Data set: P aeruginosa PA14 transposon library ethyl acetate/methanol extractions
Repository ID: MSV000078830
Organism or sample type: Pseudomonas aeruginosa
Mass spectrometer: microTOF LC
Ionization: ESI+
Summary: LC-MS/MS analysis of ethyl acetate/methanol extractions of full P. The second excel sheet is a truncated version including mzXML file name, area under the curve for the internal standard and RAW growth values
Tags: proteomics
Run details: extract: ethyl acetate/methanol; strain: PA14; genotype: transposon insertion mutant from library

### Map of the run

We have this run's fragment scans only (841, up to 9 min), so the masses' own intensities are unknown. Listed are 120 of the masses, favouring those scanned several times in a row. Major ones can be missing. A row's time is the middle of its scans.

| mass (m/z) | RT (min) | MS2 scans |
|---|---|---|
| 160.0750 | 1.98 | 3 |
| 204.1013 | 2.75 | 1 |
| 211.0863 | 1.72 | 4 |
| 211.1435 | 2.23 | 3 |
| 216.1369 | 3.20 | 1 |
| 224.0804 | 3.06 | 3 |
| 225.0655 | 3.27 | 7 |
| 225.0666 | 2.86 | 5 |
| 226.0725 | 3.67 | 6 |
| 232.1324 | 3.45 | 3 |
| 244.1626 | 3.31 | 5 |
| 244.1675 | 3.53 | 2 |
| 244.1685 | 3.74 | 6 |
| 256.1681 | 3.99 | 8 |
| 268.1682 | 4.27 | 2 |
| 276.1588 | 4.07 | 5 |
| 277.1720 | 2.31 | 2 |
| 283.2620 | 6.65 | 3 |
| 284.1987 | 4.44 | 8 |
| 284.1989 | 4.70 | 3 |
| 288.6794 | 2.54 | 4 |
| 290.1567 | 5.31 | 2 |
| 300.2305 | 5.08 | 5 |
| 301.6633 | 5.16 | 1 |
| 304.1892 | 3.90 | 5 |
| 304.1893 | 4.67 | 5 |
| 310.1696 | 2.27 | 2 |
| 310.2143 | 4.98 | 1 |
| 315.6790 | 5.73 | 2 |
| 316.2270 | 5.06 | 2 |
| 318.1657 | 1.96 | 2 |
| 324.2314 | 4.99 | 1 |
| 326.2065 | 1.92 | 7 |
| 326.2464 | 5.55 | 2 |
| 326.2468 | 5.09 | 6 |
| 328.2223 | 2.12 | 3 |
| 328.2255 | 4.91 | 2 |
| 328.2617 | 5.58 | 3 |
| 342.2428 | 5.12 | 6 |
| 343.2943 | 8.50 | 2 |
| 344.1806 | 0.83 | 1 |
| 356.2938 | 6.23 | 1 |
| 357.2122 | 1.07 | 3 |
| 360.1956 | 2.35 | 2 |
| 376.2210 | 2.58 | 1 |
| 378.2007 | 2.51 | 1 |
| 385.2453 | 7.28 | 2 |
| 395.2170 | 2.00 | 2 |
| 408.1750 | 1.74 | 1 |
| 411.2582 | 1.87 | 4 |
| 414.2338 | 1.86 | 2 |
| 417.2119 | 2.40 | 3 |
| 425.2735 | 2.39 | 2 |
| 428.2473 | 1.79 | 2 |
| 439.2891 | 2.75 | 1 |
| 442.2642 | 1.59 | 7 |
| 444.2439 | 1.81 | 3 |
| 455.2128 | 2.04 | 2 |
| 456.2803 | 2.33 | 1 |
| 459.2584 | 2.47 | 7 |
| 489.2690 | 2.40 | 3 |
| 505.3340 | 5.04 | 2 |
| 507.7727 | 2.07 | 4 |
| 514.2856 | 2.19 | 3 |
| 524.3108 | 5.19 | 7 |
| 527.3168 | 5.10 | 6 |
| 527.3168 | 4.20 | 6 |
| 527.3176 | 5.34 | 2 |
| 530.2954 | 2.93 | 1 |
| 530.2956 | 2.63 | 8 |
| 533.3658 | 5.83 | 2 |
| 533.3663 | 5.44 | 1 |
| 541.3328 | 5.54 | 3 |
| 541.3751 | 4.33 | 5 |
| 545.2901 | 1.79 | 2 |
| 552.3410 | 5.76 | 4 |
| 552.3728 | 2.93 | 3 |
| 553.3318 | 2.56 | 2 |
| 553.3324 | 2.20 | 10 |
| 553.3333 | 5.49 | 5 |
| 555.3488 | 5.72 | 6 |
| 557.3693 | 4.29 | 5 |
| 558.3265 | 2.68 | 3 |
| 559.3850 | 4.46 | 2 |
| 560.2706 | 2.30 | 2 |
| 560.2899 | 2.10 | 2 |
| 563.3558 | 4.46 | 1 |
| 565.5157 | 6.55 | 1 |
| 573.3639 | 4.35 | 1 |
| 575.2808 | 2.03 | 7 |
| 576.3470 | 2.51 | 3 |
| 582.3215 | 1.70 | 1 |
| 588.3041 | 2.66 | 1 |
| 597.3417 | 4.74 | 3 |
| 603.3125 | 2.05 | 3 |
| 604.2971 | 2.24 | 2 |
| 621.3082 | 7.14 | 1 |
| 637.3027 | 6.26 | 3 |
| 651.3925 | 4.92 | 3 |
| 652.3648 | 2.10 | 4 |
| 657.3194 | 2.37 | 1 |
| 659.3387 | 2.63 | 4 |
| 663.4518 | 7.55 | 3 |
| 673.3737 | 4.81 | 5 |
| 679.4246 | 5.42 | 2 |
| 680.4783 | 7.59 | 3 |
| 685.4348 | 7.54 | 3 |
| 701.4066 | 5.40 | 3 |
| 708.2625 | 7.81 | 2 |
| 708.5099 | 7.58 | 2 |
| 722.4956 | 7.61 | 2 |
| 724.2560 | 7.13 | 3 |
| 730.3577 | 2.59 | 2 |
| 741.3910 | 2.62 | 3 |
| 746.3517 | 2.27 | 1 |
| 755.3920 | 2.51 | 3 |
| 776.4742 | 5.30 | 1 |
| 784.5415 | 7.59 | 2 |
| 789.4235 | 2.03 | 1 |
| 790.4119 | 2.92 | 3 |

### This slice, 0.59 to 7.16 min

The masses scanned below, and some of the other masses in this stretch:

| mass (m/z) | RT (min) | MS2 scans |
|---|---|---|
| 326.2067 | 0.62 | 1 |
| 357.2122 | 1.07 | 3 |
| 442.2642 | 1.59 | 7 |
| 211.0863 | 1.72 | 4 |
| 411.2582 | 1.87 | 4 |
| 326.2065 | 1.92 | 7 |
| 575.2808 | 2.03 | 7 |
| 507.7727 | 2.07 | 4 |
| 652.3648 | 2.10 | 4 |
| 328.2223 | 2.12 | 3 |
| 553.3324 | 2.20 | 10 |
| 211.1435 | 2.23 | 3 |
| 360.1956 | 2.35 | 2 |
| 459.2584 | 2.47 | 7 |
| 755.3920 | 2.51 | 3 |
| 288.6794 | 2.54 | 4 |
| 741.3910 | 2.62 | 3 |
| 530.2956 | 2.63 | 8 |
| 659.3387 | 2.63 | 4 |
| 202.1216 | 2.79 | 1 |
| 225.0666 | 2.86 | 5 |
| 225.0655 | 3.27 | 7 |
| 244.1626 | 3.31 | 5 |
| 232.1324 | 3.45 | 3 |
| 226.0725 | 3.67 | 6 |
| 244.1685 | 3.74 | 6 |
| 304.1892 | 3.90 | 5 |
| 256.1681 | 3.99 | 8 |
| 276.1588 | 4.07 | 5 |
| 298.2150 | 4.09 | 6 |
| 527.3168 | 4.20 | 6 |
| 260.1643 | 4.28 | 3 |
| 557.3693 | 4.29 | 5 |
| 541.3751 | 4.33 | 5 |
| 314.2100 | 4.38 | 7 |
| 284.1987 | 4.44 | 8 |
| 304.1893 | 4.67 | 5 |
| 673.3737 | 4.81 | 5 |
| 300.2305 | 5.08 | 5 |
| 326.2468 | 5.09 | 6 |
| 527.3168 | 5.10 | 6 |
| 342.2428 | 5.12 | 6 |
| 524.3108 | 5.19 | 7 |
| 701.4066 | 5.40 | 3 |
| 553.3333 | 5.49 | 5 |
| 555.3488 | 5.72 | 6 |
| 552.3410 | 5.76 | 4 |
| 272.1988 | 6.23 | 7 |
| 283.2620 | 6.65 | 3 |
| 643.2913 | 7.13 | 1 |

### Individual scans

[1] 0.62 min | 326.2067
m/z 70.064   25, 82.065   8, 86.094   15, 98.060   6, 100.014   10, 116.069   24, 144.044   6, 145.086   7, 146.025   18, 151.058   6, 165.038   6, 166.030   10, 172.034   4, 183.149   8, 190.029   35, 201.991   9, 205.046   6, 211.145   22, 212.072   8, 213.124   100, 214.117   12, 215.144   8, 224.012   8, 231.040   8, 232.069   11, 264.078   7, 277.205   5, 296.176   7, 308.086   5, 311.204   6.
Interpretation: C16H28N3O4+; most likely C16H27N3O4 as [M+H]+. No structure assigned.
Possible structures for C16H27N3O4 [M+H]+ (probability): Ile-Pro-Pro, CCC(C)C(N)C(=O)N1CCCC1C(=O)N1CCCC1C(=O)O, p=0.31 | Leu-Pro-Pro, CC(C)CC(N)C(=O)N1CCCC1C(=O)N1CCCC1C(=O)O, p=0.29 | something else, p=0.40
Assigned peaks: m/z 70.064 C4H8N+ | m/z 82.065 C5H8N+ | m/z 98.060 C5H8NO+ | m/z 116.069 C5H10NO2+ | m/z 144.044 C9H6NO+ | m/z 145.086 C7H13O3+ | m/z 172.034 C5H6N3O4+ | m/z 183.149 C10H19N2O+ | m/z 211.145 C11H19N2O2+ | m/z 213.124 C10H17N2O3+ | m/z 214.117 C9H16N3O3+ | m/z 215.144 C15H19O+

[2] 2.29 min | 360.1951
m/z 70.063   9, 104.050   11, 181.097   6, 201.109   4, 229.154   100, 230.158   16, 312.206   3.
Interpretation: Composition C16H30N3O4S+; not identified further. Possibly formed in the source.
Assigned peaks: m/z 104.050 C7H6N+ | m/z 181.097 C9H13N2O2+ | m/z 229.154 C11H21N2O3+

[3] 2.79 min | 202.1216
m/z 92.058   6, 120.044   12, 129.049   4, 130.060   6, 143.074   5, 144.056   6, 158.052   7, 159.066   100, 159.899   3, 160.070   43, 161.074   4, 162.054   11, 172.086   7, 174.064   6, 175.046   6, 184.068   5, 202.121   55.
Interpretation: C13H16NO+; most likely C13H15NO as [M+H]+. No structure assigned.
Possible structures for C13H15NO [M+H]+ (probability): 2-(2-methylpropyl)-1H-quinolin-4-one, CC(C)Cc1cc(=O)c2ccccc2[nH]1, p=0.49 | 2-butyl-1H-quinolin-4-one, CCCCc1cc(=O)c2ccccc2[nH]1, p=0.17 | something else, p=0.34
Assigned peaks: m/z 120.044 C7H6NO+ loss of C6H10 | m/z 202.121 precursor

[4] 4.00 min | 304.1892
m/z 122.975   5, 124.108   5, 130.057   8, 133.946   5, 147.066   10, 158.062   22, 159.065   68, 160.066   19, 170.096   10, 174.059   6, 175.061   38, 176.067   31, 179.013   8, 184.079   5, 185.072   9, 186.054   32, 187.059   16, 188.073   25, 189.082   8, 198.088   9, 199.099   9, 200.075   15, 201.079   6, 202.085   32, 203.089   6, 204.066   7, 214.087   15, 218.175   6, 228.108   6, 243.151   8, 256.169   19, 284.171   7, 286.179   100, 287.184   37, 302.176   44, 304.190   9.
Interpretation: Best ion formula, uncertain: C18H26NO3+.

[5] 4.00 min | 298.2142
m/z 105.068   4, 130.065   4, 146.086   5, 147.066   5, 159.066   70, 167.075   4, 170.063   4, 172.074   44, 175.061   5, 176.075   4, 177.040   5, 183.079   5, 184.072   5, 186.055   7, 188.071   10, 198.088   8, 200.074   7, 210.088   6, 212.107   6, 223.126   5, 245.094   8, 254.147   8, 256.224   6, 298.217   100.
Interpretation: Best ion formula, uncertain: C20H28NO+. Likely class: Quinolines and derivatives.
Possible structures for C20H27NO [M+H]+ (probability): 2-undec-3-enyl-1H-quinolin-4-one, CCCCCCCC=CCCc1cc(=O)c2ccccc2[nH]1, p=0.24 | 2-[(Z)-undec-4-enyl]-1H-quinolin-4-one, CCCCCCC=CCCCc1cc(=O)c2ccccc2[nH]1, p=0.10 | something else, p=0.66
Assigned peaks: m/z 130.065 C9H8N+ | m/z 172.074 C11H10NO+ | m/z 183.079 C13H11O+ | m/z 212.107 C14H14NO+ loss of C6H14 | m/z 298.217 precursor

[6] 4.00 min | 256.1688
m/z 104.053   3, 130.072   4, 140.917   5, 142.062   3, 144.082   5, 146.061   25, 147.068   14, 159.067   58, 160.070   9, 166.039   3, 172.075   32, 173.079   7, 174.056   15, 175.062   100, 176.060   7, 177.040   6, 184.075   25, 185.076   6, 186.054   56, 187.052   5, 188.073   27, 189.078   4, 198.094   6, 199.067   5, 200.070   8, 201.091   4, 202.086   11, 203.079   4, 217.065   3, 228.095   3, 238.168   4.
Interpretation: Composition C17H22NO+; not identified further. Possibly formed in the source. Some main peaks are unassigned, so the spectrum may be mixed.

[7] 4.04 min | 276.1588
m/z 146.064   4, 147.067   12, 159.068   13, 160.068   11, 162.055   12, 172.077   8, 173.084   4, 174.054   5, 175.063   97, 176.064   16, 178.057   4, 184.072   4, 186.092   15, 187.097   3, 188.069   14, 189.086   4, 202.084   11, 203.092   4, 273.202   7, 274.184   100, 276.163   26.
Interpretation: C16H22NO3+; most likely C16H21NO3 as [M+H]+. No structure assigned. Likely class: Quinolines and derivatives.
Possible structures (probability): 2-heptyl-1,3-dihydroxyquinolin-4-one, CCCCCCCc1c(O)c(=O)c2ccccc2n1O as [M+H]+, p=0.14 | 1-hydroxy-2-(7-hydroxyheptyl)quinolin-1-ium-4-ol, OCCCCCCCc1cc(O)c2ccccc2[n+]1O as [M+H]+, p=0.11 | 3-hydroxy-2-(7-hydroxyheptyl)-1H-quinolin-4-one, OCCCCCCCc1nc2ccccc2c(O)c1O as [M+H]+ (in silico), p=0.11 | something else, p=0.64
Assigned peaks: m/z 162.055 C9H8NO2+ | m/z 172.077 C11H10NO+ | m/z 174.054 C10H8NO2+ | m/z 186.092 C12H12NO+ loss of C4H10O2 | m/z 188.069 C11H10NO2+ loss of C5H12O | m/z 202.084 C12H12NO2+ loss of C4H10O

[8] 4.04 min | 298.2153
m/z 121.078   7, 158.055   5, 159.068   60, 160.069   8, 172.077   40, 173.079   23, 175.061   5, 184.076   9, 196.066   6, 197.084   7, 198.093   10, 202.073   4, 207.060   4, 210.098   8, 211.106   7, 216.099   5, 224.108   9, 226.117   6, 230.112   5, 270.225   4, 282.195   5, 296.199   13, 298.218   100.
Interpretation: Best ion formula, uncertain: C20H28NO+. This scan alone may not settle the call.
Assigned peaks: m/z 172.077 C11H10NO+ | m/z 184.076 C12H10NO+ | m/z 198.093 C13H12NO+ | m/z 298.218 precursor

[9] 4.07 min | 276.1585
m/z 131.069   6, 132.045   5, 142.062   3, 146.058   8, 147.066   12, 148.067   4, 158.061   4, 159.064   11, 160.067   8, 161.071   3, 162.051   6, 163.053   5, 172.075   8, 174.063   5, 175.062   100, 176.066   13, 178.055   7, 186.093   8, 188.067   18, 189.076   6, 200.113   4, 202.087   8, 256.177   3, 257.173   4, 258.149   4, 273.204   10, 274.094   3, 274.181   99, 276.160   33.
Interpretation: C16H22NO3+; most likely C16H21NO3 as [M+H]+. No structure assigned.

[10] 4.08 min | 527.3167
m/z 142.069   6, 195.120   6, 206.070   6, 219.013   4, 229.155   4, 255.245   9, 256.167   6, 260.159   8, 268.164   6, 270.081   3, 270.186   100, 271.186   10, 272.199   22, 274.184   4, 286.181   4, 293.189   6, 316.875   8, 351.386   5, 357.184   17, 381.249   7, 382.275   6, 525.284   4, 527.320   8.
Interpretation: Best ion formula, uncertain: C26H48NaO9+. This scan alone may not settle the call. Some main peaks are unassigned, so the spectrum may be mixed.

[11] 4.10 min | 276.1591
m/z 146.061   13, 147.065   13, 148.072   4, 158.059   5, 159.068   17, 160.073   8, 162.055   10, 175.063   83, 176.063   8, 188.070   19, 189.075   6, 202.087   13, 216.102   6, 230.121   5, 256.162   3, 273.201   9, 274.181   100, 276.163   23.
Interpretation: C16H22NO3+; most likely C16H21NO3 as [M+H]+. No structure assigned.
Possible structures (probability): 2-heptyl-1,3-dihydroxyquinolin-4-one, CCCCCCCc1c(O)c(=O)c2ccccc2n1O as [M+H]+, p=0.14 | 1-hydroxy-2-(7-hydroxyheptyl)quinolin-1-ium-4-ol, OCCCCCCCc1cc(O)c2ccccc2[n+]1O as [M+H]+, p=0.11 | 3-hydroxy-2-(7-hydroxyheptyl)-1H-quinolin-4-one, OCCCCCCCc1nc2ccccc2c(O)c1O as [M+H]+ (in silico), p=0.11 | something else, p=0.64
Assigned peaks: m/z 146.061 C9H8NO+ | m/z 158.059 C10H8NO+ | m/z 162.055 C9H8NO2+ | m/z 188.070 C11H10NO2+ loss of C5H12O | m/z 202.087 C12H12NO2+ loss of C4H10O | m/z 216.102 C13H14NO2+ loss of C3H8O

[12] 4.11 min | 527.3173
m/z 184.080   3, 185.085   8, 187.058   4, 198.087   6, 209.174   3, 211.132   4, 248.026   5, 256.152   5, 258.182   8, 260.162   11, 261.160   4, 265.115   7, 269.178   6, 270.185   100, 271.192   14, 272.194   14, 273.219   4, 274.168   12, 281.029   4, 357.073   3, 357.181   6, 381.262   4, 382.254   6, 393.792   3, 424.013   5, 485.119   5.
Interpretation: Tentatively Rha-C10-C10, CCCCCCCC(CC(=O)O)OC(=O)CC(CCCCCCC)OC1OC(C)C(O)C(O)C1O or a related isomer (C26H48O9, [M+Na]+). This scan alone may not settle the call.
Assigned peaks: m/z 269.178 C15H25O4+ | m/z 271.192 C15H27O4+

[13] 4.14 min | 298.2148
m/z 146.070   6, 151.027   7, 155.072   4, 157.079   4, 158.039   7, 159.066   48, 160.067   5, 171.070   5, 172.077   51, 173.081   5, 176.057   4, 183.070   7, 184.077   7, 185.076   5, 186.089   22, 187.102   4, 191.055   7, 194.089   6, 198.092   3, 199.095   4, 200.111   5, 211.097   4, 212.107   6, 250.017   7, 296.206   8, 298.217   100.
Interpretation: C20H28NO+; most likely C20H27NO as [M+H]+. No structure assigned.

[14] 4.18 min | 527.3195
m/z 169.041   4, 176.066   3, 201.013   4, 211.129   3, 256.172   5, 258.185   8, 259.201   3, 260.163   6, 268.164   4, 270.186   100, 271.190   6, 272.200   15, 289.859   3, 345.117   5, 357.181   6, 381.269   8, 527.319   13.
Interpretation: Best ion formula, uncertain: C26H48NaO9+. Some main peaks are unassigned, so the spectrum may be mixed.

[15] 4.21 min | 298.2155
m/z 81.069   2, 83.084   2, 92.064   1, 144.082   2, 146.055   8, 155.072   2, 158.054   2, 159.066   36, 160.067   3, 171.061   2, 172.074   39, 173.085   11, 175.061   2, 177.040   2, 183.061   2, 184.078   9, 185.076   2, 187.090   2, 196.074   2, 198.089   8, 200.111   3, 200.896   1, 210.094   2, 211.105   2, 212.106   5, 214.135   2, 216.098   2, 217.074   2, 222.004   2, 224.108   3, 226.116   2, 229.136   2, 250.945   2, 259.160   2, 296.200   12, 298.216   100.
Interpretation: Best ion formula, uncertain: C20H28NO+. This scan alone may not settle the call.
Assigned peaks: m/z 81.069 C6H9+ | m/z 83.084 C6H11+ | m/z 144.082 C10H10N+ | m/z 172.074 C11H10NO+ | m/z 184.078 C12H10NO+ | m/z 212.106 C14H14NO+ loss of C6H14 | m/z 298.216 precursor

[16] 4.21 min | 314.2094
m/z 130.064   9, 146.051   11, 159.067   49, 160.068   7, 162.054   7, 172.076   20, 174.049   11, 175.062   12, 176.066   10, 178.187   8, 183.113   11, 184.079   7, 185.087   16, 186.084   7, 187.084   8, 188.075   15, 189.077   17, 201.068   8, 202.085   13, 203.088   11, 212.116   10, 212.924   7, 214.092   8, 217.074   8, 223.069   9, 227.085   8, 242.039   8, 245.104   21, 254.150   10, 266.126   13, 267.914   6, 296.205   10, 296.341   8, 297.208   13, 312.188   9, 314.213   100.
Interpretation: Best ion formula, uncertain: C20H28NO2+.

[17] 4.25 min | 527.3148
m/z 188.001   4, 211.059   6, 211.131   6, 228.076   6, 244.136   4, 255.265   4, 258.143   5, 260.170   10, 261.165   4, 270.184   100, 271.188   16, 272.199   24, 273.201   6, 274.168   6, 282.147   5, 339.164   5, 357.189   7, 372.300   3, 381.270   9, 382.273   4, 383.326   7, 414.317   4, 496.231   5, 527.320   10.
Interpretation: Tentatively Rha-C10-C10, CCCCCCCC(CC(=O)O)OC(=O)CC(CCCCCCC)OC1OC(C)C(O)C(O)C1O or a related isomer (C26H48O9, [M+Na]+).
Assigned peaks: m/z 255.265 C17H35O+ | m/z 339.164 C14H27O9+ | m/z 527.320 precursor

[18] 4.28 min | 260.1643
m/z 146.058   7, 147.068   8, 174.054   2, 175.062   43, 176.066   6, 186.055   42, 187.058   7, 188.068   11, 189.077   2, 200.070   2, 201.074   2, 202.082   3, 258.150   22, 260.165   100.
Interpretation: C16H22NO2+; most likely C16H21NO2 as [M+H]+. No structure assigned.

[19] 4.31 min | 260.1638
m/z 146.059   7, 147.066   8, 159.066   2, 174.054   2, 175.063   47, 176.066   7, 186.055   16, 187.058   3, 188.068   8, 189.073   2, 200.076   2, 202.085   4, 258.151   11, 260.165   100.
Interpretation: C16H22NO2+; most likely C16H21NO2 as [M+H]+. No structure assigned.
Possible structures for C16H21NO2 [M+H]+ (probability): 2-heptyl-3-hydroxy-4(1H)-Quinolone, CCCCCCCc1nc2ccccc2c(O)c1O, p=0.38 | something else, p=0.62
Assigned peaks: m/z 146.059 C9H8NO+ | m/z 174.054 C10H8NO2+ loss of C6H14 | m/z 188.068 C11H10NO2+ loss of C5H12 | m/z 202.085 C12H12NO2+ loss of C4H10 | m/z 260.165 precursor

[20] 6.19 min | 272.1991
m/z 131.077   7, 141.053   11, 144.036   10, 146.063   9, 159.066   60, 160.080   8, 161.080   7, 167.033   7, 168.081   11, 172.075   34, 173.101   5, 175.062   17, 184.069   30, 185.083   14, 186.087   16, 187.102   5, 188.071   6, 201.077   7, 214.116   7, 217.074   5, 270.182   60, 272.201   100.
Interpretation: C18H26NO+; most likely C18H25NO as [M+H]+. No structure assigned.

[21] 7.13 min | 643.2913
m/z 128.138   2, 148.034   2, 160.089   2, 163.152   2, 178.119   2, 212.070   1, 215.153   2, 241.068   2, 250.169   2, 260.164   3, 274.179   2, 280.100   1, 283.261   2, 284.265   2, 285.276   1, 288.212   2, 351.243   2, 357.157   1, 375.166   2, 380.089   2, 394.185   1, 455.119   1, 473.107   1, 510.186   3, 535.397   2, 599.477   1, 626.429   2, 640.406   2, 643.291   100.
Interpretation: C33H50NaO7P2+; most likely C33H50O7P2 as [M+Na]+. No structure assigned. This ion alone may not settle the call.
Assigned peaks: m/z 283.261 C18H35O2+ | m/z 285.276 C18H37O2+ | m/z 643.291 precursor

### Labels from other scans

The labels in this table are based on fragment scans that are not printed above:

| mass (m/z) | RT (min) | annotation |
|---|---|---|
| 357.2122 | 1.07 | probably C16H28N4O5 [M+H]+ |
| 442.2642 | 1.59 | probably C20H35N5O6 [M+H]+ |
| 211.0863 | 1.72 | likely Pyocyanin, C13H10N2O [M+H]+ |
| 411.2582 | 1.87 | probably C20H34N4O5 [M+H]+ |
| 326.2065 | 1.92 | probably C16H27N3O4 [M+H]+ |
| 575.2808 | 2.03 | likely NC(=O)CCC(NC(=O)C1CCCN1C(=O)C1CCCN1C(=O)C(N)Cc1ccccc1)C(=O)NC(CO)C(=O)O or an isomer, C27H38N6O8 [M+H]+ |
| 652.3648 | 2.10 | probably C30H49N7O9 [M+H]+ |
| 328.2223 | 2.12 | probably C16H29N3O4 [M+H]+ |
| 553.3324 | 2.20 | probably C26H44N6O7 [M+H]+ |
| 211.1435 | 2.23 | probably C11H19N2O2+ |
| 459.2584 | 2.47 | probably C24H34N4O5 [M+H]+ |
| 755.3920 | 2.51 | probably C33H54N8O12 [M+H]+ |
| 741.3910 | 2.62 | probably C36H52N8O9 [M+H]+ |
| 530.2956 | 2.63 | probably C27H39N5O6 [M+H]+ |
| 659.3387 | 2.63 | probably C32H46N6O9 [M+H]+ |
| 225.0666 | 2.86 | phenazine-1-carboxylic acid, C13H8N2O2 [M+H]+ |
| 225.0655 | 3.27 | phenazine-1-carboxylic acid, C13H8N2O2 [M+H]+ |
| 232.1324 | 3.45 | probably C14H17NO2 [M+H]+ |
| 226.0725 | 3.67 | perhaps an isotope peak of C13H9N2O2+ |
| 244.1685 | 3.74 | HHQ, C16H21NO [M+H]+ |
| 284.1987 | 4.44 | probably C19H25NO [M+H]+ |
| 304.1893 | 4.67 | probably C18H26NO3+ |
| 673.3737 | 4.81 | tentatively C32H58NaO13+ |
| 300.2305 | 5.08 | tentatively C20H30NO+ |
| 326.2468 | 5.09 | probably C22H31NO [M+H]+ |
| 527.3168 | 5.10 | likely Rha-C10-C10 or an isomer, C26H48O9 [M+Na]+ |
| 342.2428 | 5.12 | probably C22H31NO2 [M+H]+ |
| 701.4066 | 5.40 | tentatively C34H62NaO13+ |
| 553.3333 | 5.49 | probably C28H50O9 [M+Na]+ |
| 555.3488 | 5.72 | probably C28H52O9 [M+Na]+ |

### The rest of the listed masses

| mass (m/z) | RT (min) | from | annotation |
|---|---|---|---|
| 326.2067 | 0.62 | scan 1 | probably C16H27N3O4 [M+H]+ |
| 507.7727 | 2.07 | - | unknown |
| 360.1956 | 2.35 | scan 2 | C16H30N3O4S+ |
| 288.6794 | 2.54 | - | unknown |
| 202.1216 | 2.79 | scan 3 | probably C13H15NO [M+H]+ |
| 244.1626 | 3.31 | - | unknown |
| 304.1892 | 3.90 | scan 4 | tentatively C18H26NO3+ |
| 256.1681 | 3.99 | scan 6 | probably C17H22NO+ (the spectrum may be mixed) |
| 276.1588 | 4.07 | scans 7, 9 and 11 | probably C16H21NO3 [M+H]+ |
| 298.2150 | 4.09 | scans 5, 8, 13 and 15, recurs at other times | probably C20H27NO [M+H]+ (perhaps background, or a peak's tail) |
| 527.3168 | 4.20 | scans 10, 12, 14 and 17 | tentatively Rha-C10-C10 or an isomer, C26H48O9 [M+Na]+ |
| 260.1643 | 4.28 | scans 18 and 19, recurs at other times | probably C16H21NO2 [M+H]+ (perhaps background, or a peak's tail) |
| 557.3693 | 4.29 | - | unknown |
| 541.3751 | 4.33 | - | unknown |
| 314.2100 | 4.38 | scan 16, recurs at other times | tentatively C20H28NO2+ (perhaps background, or a peak's tail) |
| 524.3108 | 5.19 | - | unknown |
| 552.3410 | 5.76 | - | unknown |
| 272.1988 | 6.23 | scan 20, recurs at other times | probably C18H25NO [M+H]+ (perhaps background, or a peak's tail) |
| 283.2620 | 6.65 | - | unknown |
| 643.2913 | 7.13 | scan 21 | probably C33H50O7P2 [M+Na]+ |